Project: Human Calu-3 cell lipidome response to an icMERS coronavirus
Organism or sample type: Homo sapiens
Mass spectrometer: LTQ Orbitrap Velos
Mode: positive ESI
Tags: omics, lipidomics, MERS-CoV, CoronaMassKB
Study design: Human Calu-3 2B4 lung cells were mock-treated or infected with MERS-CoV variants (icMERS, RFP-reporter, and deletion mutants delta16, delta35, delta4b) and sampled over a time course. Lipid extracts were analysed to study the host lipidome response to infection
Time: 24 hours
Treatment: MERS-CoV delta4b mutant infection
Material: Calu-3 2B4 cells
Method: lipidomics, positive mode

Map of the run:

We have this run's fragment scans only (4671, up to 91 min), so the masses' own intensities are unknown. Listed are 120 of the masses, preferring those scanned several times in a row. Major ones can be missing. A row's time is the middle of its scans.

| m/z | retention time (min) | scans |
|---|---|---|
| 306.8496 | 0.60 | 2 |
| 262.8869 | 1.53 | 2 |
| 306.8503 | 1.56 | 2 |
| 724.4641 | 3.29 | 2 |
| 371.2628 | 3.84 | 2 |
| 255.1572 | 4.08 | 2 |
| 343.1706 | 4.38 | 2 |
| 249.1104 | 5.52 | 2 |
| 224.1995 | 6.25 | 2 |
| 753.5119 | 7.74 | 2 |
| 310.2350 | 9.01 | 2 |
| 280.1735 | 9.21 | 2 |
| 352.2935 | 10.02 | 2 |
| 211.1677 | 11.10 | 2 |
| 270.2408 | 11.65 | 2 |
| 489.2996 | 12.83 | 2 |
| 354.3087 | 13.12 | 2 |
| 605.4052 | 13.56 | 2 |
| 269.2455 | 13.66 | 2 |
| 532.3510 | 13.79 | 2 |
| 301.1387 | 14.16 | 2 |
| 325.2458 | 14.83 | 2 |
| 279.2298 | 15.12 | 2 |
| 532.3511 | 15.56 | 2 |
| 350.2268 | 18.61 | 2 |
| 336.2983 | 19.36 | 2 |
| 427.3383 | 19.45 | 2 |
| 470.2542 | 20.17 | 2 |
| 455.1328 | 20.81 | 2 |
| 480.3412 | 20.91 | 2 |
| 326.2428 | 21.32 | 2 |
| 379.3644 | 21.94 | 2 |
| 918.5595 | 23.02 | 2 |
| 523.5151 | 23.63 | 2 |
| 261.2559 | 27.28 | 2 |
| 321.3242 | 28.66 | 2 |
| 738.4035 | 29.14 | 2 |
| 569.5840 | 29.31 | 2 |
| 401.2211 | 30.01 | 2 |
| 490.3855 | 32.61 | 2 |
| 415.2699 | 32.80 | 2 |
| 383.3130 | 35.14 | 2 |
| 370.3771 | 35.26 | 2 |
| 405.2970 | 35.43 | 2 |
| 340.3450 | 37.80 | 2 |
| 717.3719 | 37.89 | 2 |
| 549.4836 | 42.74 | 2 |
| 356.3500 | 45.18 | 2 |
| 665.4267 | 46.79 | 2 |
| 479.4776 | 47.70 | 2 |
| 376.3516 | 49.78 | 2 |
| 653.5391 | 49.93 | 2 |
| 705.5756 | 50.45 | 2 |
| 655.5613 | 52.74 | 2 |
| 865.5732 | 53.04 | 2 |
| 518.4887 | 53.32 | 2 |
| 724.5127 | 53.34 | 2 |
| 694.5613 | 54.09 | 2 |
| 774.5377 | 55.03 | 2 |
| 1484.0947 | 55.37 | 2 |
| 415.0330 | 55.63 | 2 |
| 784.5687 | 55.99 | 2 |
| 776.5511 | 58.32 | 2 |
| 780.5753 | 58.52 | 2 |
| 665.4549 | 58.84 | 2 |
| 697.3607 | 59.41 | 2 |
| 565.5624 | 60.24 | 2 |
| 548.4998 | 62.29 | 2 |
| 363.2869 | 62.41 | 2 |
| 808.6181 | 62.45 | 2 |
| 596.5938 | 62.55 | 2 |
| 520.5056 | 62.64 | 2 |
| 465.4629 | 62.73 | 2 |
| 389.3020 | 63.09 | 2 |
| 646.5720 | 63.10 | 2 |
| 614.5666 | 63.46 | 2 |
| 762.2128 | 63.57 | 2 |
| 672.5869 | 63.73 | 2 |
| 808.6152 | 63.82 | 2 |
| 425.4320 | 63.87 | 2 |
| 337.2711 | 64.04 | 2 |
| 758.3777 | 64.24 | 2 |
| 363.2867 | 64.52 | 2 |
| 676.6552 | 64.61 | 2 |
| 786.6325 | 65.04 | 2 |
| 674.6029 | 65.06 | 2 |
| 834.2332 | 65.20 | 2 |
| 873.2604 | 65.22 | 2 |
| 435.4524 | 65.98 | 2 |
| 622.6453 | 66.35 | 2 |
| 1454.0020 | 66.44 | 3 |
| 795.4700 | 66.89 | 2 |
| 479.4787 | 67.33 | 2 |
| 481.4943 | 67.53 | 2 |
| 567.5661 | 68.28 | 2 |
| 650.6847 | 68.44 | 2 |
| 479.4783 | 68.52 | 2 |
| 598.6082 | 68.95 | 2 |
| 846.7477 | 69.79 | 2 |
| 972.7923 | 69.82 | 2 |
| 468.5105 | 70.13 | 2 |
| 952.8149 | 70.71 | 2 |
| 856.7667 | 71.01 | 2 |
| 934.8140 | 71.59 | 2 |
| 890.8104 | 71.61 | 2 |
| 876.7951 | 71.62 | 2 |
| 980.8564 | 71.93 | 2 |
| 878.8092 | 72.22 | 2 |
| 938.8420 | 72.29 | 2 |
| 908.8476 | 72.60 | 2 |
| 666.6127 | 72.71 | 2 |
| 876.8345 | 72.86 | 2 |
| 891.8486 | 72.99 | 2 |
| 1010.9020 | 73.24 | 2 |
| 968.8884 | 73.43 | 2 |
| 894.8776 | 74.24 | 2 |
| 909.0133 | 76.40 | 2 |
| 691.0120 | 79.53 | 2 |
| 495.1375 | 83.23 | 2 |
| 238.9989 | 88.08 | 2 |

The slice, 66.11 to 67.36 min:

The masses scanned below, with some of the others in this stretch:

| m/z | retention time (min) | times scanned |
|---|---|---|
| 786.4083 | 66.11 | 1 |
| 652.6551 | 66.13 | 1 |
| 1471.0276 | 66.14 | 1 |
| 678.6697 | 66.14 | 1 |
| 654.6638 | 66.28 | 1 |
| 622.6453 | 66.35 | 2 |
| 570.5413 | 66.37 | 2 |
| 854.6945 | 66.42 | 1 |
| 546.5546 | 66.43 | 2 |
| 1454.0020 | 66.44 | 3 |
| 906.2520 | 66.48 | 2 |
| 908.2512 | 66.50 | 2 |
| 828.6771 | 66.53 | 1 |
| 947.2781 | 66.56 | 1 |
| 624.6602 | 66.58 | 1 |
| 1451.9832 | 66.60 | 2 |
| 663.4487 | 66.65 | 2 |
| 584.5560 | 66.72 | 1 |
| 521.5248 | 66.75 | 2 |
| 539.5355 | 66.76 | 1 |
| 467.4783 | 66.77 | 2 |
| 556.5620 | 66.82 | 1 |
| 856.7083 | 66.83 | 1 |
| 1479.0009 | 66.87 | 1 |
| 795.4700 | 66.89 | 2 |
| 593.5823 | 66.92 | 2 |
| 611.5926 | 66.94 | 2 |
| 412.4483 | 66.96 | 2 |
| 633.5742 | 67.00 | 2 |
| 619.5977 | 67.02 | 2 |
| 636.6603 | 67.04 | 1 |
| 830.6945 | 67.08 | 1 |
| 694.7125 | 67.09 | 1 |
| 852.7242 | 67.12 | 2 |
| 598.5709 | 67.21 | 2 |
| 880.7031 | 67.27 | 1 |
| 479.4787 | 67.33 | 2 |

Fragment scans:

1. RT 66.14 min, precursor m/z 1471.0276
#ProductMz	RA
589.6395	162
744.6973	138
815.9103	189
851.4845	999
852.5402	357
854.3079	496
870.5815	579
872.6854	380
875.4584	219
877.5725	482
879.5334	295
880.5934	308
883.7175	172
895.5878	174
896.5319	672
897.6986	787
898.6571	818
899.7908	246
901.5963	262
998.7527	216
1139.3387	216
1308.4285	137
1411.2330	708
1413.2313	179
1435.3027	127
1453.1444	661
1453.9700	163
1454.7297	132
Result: Best ion formula, uncertain: C81H150NO17P2+. Some main peaks are unassigned, so the spectrum may be mixed.

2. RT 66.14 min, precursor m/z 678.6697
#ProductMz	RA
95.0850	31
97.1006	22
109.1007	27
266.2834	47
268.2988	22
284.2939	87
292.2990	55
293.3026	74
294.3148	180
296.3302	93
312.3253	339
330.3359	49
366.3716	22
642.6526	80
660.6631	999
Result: Likely formula C44H87NO3 ([M+H]+, ion C44H88NO3+). (p = 0.99).
Assigned peaks: 266.2834: C18H36N+ | 284.2939: C18H38NO+ | 292.2990: C20H38N+ | 294.3148: C20H40N+ | 296.3302: C20H42N+ | 312.3253: C20H42NO+ | 330.3359: C20H44NO2+ | 642.6526: C44H84NO+ | 660.6631: C44H86NO2+

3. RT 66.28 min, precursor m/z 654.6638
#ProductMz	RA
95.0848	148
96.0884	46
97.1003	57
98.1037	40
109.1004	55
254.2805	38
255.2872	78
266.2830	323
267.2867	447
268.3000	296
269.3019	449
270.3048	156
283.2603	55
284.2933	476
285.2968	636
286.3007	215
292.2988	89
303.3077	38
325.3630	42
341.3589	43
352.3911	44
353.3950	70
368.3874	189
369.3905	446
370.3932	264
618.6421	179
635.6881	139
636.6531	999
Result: Low-mass fragments fit 109.1004 C8H13+, 97.1003 C7H13+, 95.0848 C7H11+.

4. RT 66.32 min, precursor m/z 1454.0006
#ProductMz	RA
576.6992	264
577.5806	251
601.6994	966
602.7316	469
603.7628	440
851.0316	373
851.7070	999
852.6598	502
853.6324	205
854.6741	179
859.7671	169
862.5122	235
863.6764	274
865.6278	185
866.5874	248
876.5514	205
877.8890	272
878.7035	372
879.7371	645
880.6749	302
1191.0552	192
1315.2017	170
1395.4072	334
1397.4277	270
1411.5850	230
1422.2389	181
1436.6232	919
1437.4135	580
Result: Best ion formula, uncertain: C81H147O17P2+. Another ion of the same compound would help confirm this. Some main peaks are unassigned, so the spectrum may be mixed.

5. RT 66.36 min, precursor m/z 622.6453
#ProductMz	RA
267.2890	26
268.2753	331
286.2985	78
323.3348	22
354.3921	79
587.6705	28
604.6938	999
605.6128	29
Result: The ion is C41H84NO2+. A better scan would help confirm this. Some main peaks are unassigned, so the spectrum may be mixed.

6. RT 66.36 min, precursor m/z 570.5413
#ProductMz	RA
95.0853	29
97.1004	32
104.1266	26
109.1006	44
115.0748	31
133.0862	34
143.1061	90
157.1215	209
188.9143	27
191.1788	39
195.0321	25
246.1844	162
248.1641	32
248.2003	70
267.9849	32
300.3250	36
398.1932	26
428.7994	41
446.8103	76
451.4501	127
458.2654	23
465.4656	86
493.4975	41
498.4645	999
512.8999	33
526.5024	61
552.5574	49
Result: Best ion formula, uncertain: C35H72NO4+.

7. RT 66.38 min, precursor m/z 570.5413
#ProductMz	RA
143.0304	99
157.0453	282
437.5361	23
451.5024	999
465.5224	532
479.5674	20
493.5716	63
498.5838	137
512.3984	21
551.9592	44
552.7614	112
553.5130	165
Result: Best ion formula, uncertain: C35H72NO4+. A better scan would help confirm this. Some main peaks are unassigned, so the spectrum may be mixed.

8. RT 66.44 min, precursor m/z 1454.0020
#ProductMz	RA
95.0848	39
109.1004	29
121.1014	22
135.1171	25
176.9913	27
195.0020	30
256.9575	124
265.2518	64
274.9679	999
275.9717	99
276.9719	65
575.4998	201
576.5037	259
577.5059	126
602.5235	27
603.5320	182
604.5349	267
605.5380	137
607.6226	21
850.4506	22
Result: Best ion formula, uncertain: C81H147O17P2+. Another ion of the same compound would help confirm this. Some main peaks are unassigned, so the spectrum may be mixed.

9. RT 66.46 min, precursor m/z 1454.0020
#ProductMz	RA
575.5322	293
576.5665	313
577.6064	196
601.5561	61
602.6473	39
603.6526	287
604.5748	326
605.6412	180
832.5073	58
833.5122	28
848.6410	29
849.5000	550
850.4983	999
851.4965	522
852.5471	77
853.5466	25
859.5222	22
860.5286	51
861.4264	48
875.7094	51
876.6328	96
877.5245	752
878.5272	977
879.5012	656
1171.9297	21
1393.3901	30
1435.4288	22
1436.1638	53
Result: Best ion formula, uncertain: C81H147O17P2+. Another ion of the same compound would help confirm this. Some main peaks are unassigned, so the spectrum may be mixed.

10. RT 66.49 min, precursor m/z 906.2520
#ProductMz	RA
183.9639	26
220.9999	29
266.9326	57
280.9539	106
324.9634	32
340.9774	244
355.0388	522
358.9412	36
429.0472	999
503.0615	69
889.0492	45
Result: Likely siloxane background ion. A better scan would help confirm this. (p = 0.93)

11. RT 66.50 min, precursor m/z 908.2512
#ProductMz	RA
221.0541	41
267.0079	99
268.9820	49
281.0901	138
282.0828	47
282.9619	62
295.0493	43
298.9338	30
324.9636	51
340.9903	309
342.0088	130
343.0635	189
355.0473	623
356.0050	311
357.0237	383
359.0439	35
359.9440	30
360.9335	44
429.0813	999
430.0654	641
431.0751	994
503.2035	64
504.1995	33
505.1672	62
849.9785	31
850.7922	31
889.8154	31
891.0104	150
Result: Likely siloxane background ion. A better scan would help confirm this. (p = 0.93)

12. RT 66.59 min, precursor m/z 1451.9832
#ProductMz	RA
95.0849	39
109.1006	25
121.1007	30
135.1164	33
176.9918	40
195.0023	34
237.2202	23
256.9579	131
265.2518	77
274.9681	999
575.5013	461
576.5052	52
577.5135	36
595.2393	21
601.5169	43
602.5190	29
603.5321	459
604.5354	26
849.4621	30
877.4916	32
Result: Likely formula C79H146O17P2 ([M+Na]+, ion C79H146NaO17P2+). (p = 0.79).
Assigned peaks: 176.9918: C3H7NaO5P+ | 256.9579: C3H8NaO8P2+ | 265.2518: C18H33O+ | 274.9681: C3H10NaO9P2+

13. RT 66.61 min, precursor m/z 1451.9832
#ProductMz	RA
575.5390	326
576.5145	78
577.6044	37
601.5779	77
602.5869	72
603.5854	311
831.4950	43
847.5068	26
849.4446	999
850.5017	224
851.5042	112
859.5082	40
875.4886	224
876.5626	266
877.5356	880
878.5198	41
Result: Best ion formula, uncertain: C79H146NaO17P2+. A better scan would help confirm this. Some main peaks are unassigned, so the spectrum may be mixed.

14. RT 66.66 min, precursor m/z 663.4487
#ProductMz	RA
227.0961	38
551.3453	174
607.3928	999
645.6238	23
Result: The ion is C42H64O4P+. A better scan would help confirm this.

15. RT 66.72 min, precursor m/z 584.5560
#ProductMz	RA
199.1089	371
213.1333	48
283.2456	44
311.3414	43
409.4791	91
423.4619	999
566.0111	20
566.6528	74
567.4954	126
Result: Best ion formula, uncertain: C36H74NO4+. A better scan would help confirm this.

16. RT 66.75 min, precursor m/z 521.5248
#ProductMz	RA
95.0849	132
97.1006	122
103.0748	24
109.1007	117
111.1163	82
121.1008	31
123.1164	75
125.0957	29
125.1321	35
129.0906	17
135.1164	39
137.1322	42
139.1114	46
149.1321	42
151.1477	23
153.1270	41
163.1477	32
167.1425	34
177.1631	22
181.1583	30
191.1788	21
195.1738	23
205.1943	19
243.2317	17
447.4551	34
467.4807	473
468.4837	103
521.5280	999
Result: Likely inorganic or metal-containing ion. A better scan would help confirm this. (p = 0.78)

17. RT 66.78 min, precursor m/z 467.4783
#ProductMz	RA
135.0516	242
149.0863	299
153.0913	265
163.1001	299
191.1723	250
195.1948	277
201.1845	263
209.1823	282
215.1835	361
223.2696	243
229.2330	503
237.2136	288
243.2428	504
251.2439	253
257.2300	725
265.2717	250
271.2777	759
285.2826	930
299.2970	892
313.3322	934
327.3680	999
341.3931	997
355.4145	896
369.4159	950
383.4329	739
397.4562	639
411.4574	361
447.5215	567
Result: Best ion formula, uncertain: C31H63O2+. A better scan would help confirm this. Some main peaks are unassigned, so the spectrum may be mixed.

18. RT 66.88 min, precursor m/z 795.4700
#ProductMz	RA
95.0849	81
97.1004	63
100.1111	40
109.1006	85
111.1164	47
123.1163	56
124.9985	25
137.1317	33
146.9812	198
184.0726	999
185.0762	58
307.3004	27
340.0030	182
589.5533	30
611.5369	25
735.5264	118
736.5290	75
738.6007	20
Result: Low-mass fragments fit 123.1163 C9H15+, 109.1006 C8H13+, 97.1004 C7H13+, 95.0849 C7H11+.

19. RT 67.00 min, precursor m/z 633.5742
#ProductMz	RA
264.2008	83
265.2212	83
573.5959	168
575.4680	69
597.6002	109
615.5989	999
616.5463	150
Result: Likely inorganic or metal-containing ion. (p = 0.65)

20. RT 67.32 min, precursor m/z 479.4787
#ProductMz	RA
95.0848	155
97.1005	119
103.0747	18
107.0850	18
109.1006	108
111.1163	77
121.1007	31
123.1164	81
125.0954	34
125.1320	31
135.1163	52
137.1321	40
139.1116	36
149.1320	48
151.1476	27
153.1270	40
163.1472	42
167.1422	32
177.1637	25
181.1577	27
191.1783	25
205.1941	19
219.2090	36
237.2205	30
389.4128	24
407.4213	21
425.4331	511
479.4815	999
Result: Best ion formula, uncertain: C32H63O2+. (p = 0.58).
Assigned peaks: 95.0848: C7H11+ | 97.1005: C7H13+ | 109.1006: C8H13+ | 111.1163: C8H15+ | 121.1007: C9H13+ | 123.1164: C9H15+ | 125.0954: C8H13O+ | 125.1320: C9H17+ | 135.1163: C10H15+ | 137.1321: C10H17+ | 139.1116: C9H15O+ | 149.1320: C11H17+ | 151.1476: C11H19+ | 153.1270: C10H17O+ | 163.1472: C12H19+ | 167.1422: C11H19O+ | 177.1637: C13H21+ | 181.1577: C12H21O+ | 191.1783: C14H23+ | 219.2090: C16H27+ | 237.2205: C16H29O+ | 389.4128: C28H53+ | 425.4331: C28H57O2+ | 479.4815: C32H63O2+ (precursor)

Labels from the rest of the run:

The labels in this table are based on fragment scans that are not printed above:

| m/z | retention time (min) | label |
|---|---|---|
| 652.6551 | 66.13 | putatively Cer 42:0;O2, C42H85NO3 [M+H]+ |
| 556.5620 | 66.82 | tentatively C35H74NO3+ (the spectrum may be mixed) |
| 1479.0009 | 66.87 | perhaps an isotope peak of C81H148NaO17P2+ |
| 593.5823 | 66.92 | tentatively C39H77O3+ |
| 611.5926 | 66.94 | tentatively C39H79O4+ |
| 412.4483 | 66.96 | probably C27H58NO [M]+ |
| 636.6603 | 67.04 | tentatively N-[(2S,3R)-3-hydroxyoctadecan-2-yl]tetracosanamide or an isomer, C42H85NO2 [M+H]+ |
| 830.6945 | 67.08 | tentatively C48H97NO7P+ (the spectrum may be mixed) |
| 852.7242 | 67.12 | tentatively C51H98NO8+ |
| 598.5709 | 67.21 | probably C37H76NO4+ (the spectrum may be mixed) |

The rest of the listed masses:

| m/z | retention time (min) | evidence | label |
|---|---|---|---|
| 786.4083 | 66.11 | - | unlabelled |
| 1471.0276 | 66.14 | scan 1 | tentatively C81H150NO17P2+ (the spectrum may be mixed) |
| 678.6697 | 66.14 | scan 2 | probably C44H87NO3 [M+H]+ |
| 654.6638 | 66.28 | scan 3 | unlabelled |
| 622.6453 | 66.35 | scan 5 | probably C41H84NO2+ (the spectrum may be mixed) |
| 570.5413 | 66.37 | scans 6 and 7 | tentatively C35H72NO4+ |
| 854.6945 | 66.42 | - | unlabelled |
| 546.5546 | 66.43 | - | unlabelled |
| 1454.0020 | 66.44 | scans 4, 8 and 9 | tentatively C81H147O17P2+ (the spectrum may be mixed) |
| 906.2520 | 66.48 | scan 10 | probably a siloxane background ion |
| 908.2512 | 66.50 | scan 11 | probably a siloxane background ion |
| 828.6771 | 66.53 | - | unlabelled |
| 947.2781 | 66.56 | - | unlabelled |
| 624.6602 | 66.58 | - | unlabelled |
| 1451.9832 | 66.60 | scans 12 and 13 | probably C79H146O17P2 [M+Na]+ |
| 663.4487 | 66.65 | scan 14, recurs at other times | probably C42H64O4P+ (perhaps background, or a peak's tail) |
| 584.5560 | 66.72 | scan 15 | tentatively C36H74NO4+ |
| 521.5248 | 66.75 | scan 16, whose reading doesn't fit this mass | unlabelled |
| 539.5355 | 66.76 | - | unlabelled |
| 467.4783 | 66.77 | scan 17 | tentatively C31H63O2+ (the spectrum may be mixed) |
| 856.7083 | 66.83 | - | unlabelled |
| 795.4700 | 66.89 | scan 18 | unlabelled |
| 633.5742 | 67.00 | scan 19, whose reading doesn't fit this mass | unlabelled |
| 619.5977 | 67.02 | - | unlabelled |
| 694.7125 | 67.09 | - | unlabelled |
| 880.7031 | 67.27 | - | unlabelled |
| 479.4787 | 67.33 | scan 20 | tentatively C32H63O2+ |